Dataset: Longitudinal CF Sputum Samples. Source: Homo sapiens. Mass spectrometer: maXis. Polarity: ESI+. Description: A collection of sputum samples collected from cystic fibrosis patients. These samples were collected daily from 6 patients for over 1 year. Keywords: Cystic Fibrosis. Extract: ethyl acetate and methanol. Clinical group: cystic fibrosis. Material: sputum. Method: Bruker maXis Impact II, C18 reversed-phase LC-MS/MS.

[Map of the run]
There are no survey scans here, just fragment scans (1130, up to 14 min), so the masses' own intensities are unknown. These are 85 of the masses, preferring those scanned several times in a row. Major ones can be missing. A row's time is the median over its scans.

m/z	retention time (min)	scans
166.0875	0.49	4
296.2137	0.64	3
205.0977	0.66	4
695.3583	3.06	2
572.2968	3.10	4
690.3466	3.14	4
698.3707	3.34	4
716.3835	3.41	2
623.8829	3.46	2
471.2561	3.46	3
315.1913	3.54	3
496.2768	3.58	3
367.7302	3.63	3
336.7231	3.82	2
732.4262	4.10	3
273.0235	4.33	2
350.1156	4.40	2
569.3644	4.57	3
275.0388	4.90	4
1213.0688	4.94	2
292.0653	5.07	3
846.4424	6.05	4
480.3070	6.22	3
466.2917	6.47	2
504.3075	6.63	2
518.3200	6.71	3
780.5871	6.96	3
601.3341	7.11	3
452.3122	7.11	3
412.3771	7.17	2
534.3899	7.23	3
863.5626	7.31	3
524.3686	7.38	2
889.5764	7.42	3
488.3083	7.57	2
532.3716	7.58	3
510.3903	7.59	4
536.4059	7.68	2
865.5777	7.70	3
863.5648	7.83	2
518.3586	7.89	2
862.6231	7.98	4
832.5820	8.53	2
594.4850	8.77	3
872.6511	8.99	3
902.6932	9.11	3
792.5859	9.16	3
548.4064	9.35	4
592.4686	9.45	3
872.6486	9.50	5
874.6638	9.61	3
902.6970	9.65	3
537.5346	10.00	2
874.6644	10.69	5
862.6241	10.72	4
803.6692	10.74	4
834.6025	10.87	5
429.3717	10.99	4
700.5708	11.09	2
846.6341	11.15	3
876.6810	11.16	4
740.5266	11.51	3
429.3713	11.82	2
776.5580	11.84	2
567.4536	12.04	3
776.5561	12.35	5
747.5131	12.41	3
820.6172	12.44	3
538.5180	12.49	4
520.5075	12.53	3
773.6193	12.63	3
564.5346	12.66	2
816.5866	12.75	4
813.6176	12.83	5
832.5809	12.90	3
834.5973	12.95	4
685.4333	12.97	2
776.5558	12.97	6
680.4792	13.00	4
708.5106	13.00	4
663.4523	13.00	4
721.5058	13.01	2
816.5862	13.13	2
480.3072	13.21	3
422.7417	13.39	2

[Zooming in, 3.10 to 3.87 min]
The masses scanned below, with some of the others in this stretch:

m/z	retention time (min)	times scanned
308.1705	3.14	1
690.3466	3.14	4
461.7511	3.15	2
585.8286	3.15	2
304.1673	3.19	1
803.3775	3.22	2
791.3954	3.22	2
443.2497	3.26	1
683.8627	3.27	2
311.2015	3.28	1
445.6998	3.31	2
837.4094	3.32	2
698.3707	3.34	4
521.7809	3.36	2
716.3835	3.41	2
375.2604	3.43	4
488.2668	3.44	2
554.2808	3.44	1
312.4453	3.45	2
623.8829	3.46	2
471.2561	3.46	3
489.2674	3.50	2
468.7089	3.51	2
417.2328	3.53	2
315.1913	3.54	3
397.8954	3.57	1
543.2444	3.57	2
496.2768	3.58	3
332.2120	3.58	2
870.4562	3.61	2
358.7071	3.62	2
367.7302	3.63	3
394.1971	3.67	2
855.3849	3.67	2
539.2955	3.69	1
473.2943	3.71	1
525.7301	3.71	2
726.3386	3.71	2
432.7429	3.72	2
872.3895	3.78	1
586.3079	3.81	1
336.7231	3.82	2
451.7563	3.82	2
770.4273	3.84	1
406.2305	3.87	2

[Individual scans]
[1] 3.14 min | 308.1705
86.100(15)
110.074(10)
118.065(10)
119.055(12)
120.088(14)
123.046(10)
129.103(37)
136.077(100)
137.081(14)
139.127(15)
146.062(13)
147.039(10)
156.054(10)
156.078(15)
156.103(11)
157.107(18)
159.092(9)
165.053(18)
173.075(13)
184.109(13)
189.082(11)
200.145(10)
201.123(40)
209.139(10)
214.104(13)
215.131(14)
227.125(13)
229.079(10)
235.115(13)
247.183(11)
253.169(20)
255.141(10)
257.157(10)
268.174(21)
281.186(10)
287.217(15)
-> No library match. Formula: undetermined. By mass alone: 129.103 C6H13N2O+, 118.065 C8H8N+.

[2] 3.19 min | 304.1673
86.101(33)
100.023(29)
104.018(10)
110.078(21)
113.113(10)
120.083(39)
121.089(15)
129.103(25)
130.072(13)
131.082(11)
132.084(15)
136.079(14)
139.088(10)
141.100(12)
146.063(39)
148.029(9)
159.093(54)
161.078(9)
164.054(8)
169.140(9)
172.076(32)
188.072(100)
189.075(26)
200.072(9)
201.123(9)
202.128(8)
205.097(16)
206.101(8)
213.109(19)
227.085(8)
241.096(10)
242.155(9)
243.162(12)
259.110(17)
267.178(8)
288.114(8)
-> Best ion formula, uncertain: C16H22N3O3+. A better scan would help confirm this.

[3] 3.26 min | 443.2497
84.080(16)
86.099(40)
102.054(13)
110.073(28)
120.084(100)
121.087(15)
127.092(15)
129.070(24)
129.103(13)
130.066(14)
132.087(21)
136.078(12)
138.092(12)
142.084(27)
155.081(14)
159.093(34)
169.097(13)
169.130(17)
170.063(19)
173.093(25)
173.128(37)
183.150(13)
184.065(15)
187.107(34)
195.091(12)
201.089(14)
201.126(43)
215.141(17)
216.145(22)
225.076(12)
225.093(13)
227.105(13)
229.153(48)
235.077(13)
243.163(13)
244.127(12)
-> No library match. Formula: undetermined. By mass alone: 129.070 C10H9+, 102.054 C4H8NO2+, 84.080 C5H10N+.

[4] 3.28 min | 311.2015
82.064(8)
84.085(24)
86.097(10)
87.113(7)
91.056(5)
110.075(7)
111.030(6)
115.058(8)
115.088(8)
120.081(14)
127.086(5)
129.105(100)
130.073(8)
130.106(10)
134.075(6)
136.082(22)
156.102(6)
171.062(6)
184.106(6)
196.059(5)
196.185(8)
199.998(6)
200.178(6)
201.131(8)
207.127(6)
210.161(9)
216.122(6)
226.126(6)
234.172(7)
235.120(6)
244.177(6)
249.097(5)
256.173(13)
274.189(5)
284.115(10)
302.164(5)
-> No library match. Formula: undetermined. By mass alone: 120.081 C8H10N+, 86.097 C5H12N+.

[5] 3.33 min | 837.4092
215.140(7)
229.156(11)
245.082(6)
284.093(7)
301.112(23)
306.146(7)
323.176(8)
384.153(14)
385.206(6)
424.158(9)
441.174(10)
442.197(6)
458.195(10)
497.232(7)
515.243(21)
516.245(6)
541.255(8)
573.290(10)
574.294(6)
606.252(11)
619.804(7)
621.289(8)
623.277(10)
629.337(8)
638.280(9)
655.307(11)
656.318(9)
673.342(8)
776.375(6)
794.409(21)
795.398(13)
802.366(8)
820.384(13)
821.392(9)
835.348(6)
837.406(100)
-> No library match. Formula: undetermined. Precursor loses NH3 to 820.384, H2O + NH3 to 802.366, C2H2O to 795.398, HNCO to 794.409.

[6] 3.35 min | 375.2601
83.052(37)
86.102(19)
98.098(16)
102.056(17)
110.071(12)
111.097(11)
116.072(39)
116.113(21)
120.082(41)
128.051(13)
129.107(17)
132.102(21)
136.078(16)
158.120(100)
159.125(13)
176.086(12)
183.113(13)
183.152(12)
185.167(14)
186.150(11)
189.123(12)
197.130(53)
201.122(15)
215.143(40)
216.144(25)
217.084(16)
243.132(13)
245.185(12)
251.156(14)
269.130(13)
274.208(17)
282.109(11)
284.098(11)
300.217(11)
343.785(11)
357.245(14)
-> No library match. Formula: undetermined.

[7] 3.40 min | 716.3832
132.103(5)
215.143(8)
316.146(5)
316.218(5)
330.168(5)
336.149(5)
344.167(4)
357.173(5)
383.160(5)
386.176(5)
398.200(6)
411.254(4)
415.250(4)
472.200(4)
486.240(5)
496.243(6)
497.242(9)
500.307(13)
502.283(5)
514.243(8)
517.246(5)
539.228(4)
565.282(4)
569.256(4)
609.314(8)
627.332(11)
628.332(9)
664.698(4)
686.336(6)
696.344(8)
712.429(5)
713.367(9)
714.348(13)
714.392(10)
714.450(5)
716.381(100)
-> Likely formula C31H53N7O12 ([M+H]+, ion C31H54N7O12+). A better scan would help confirm this.
Peak formulas, by exact mass:
  132.103 = C6H14NO2+
  215.143 = C15H19O+
  497.242 = C19H37N4O11+
  609.314 = C29H45N4O10+ loss of C2H9N3O2
  627.332 = C28H47N6O10+ loss of C3H7NO2
  628.332 = C27H46N7O10+ loss of C4H8O2
  686.336 = C29H48N7O12+ loss of C2H6
  716.381 = C31H54N7O12+ precursor

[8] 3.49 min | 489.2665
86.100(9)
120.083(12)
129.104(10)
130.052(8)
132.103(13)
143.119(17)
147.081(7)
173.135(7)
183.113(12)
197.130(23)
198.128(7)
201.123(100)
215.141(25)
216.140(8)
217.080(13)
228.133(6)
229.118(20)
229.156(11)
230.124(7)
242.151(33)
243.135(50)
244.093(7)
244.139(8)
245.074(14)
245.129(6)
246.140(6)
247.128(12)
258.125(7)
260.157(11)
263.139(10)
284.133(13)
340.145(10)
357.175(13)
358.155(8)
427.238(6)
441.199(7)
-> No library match. Formula: undetermined. By mass alone: 132.103 C6H14NO2+.

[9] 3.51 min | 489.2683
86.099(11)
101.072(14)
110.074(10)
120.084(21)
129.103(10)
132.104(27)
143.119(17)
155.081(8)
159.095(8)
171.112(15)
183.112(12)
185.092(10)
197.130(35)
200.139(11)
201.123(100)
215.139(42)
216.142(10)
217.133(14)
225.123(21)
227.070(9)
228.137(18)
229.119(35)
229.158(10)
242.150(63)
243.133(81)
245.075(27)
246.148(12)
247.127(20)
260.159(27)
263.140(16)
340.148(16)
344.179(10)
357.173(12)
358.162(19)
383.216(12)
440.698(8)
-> Best ion formula, uncertain: C25H37N4O6+. Another ion of the same compound would help confirm this.
Peak formulas, by exact mass:
  101.072 = C4H9N2O+
  129.103 = C6H13N2O+
  155.081 = C7H11N2O2+
  171.112 = C8H15N2O2+
  183.112 = C9H15N2O2+
  185.092 = C8H13N2O3+
  197.130 = C10H17N2O2+
  200.139 = C9H18N3O2+
  201.123 = C9H17N2O3+
  215.139 = C10H19N2O3+
  217.133 = C13H17N2O+
  225.123 = C11H17N2O3+
  227.070 = C14H11O3+
  228.137 = C15H18NO+
  229.119 = C10H17N2O4+
  229.158 = C16H21O+
  242.150 = C11H20N3O3+
  243.133 = C11H19N2O4+
  245.075 = C9H13N2O6+
  246.148 = C15H20NO2+
  247.127 = C10H19N2O5+
  260.159 = C11H22N3O4+
  263.140 = C14H19N2O3+
  340.148 = C15H22N3O6+ loss of C10H15N
  344.179 = C15H26N3O6+ loss of C10H11N
  358.162 = C20H24NO5+ loss of C5H13N3O
  383.216 = C19H31N2O6+ loss of C6H6N2

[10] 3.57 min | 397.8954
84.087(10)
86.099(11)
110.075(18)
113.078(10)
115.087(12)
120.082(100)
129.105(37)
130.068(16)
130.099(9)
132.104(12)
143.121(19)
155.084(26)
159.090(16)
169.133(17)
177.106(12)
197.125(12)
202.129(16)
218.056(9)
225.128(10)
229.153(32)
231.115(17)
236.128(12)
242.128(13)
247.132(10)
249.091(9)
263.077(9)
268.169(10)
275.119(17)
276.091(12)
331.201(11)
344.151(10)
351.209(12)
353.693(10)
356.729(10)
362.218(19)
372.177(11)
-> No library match. Formula: undetermined. By mass alone: 115.087 C5H11N2O+.

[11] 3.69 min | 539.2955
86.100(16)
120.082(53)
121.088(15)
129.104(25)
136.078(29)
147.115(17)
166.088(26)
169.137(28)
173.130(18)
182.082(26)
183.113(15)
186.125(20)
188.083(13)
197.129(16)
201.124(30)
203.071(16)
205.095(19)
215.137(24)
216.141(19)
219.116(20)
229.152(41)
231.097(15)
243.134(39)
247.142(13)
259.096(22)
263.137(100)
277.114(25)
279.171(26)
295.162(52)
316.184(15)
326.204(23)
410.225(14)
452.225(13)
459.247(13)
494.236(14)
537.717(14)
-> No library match. Formula: undetermined. Precursor loses C2H7N to 494.236.

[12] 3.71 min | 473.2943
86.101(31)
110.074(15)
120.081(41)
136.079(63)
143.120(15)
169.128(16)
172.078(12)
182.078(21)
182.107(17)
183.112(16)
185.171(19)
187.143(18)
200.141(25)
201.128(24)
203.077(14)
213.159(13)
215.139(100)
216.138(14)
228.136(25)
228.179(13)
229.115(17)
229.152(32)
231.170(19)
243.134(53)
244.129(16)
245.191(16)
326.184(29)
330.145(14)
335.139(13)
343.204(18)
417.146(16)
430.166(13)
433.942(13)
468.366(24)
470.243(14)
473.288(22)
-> Likely formula C22H40N4O7 ([M+H]+, ion C22H41N4O7+). A better scan would help confirm this.
Peak formulas, by exact mass:
  120.081 = C8H10N+
  183.112 = C9H15N2O2+
  187.143 = C9H19N2O2+
  200.141 = C14H18N+
  201.128 = C14H17O+
  203.077 = C6H11N4O4+
  213.159 = C11H21N2O2+
  215.139 = C10H19N2O3+
  216.138 = C14H18NO+
  229.115 = C5H17N4O6+
  229.152 = C11H21N2O3+
  231.170 = C11H23N2O3+
  243.134 = C11H19N2O4+
  244.129 = C10H18N3O4+
  245.191 = C17H25O+
  326.184 = C19H24N3O2+
  343.204 = C20H27N2O3+

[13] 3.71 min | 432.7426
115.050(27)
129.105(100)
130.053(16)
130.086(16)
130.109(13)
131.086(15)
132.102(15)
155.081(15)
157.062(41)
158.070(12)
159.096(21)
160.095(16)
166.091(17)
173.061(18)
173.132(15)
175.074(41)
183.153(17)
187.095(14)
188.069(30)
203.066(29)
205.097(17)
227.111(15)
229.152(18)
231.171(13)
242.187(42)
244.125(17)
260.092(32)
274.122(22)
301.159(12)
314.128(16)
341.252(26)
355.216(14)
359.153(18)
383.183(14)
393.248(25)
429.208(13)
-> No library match. Formula: undetermined. By mass alone: 131.086 C10H11+.

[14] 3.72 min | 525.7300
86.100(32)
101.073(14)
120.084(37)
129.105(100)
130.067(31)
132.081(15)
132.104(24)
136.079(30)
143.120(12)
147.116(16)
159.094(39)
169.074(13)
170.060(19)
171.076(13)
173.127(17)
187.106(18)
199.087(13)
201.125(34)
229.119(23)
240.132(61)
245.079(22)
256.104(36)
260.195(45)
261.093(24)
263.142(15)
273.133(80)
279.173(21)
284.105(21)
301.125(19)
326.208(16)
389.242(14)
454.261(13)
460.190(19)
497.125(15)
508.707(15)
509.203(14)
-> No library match. Formula: undetermined. Precursor loses NH3 to 508.707. By mass alone: 132.081 C9H10N+.

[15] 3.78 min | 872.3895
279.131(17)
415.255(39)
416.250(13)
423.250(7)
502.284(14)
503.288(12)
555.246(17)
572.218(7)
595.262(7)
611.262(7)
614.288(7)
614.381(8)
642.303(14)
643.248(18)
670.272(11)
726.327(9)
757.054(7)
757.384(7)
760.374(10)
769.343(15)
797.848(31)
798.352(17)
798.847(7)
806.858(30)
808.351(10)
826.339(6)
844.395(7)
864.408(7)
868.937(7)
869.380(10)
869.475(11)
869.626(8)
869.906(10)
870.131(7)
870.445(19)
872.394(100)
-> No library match. Formula: undetermined. Precursor loses CO to 844.395, C6H10O4 to 726.327.

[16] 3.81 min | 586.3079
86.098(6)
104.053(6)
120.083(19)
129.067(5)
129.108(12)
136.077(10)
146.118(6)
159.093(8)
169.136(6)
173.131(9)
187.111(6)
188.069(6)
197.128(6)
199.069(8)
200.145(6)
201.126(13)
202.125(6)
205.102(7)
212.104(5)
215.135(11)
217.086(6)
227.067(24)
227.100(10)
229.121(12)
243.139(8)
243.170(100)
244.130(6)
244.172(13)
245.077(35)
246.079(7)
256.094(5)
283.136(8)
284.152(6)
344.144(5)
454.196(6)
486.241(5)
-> Best ion formula, uncertain: C26H44N5O10+.
Peak formulas, by exact mass:
  129.067 = C5H9N2O2+
  146.118 = C7H16NO2+
  173.131 = C13H17+
  187.111 = C13H15O+
  188.069 = C11H10NO2+
  197.128 = C10H17N2O2+
  201.126 = C14H17O+
  205.102 = C16H13+
  217.086 = C13H13O3+
  227.067 = C9H11N2O5+
  229.121 = C15H17O2+
  243.139 = C16H19O2+
  243.170 = C12H23N2O3+
  244.130 = C10H18N3O4+
  245.077 = C9H13N2O6+
  284.152 = C15H18N5O+
  344.144 = C14H22N3O7+
  486.241 = C22H36N3O9+ loss of C4H8N2O

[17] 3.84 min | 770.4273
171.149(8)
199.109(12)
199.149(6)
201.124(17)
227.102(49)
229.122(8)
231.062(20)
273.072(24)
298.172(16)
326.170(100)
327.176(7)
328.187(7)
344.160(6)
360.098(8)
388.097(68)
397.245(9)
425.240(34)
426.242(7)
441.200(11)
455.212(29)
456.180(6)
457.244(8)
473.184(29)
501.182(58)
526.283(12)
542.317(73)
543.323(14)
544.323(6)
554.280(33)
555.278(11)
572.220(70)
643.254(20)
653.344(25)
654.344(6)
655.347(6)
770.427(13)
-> Likely formula C35H59N7O12 ([M+H]+, ion C35H60N7O12+).
Peak formulas, by exact mass:
  171.149 = C9H19N2O+
  199.109 = C9H15N2O3+
  199.149 = C15H19+
  201.124 = C9H17N2O3+
  229.122 = C15H17O2+
  298.172 = C9H24N5O6+
  501.182 = C20H29N4O11+
  572.220 = C23H34N5O12+ loss of C12H26N2
  653.344 = C30H49N6O10+ loss of C5H11NO2
  770.427 = C35H60N7O12+ precursor

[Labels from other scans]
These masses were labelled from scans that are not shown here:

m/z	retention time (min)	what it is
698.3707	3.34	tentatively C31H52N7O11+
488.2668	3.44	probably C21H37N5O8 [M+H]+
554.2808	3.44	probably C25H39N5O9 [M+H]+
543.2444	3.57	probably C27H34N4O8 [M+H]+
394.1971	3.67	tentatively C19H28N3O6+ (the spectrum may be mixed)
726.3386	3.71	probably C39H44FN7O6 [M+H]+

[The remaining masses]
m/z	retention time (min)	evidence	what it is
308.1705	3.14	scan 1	not assigned
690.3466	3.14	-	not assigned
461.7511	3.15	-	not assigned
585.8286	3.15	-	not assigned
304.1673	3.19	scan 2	tentatively C16H22N3O3+
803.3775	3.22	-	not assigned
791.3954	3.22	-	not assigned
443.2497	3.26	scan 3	not assigned
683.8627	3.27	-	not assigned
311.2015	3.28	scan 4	not assigned
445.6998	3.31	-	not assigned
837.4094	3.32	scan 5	not assigned
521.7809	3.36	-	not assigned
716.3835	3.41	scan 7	probably C31H53N7O12 [M+H]+
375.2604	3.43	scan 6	not assigned
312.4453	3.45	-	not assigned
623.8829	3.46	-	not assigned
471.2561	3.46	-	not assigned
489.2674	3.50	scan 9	tentatively C25H37N4O6+
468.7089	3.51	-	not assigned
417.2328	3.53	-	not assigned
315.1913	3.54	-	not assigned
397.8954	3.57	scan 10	not assigned
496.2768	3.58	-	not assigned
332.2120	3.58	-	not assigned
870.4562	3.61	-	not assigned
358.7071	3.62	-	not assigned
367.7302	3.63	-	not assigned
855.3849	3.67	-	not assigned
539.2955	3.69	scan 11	not assigned
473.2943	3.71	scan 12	probably C22H40N4O7 [M+H]+
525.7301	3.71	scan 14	not assigned
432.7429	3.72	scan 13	not assigned
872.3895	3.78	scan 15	not assigned
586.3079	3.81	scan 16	tentatively C26H44N5O10+
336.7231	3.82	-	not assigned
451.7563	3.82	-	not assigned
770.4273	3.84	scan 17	probably C35H59N7O12 [M+H]+
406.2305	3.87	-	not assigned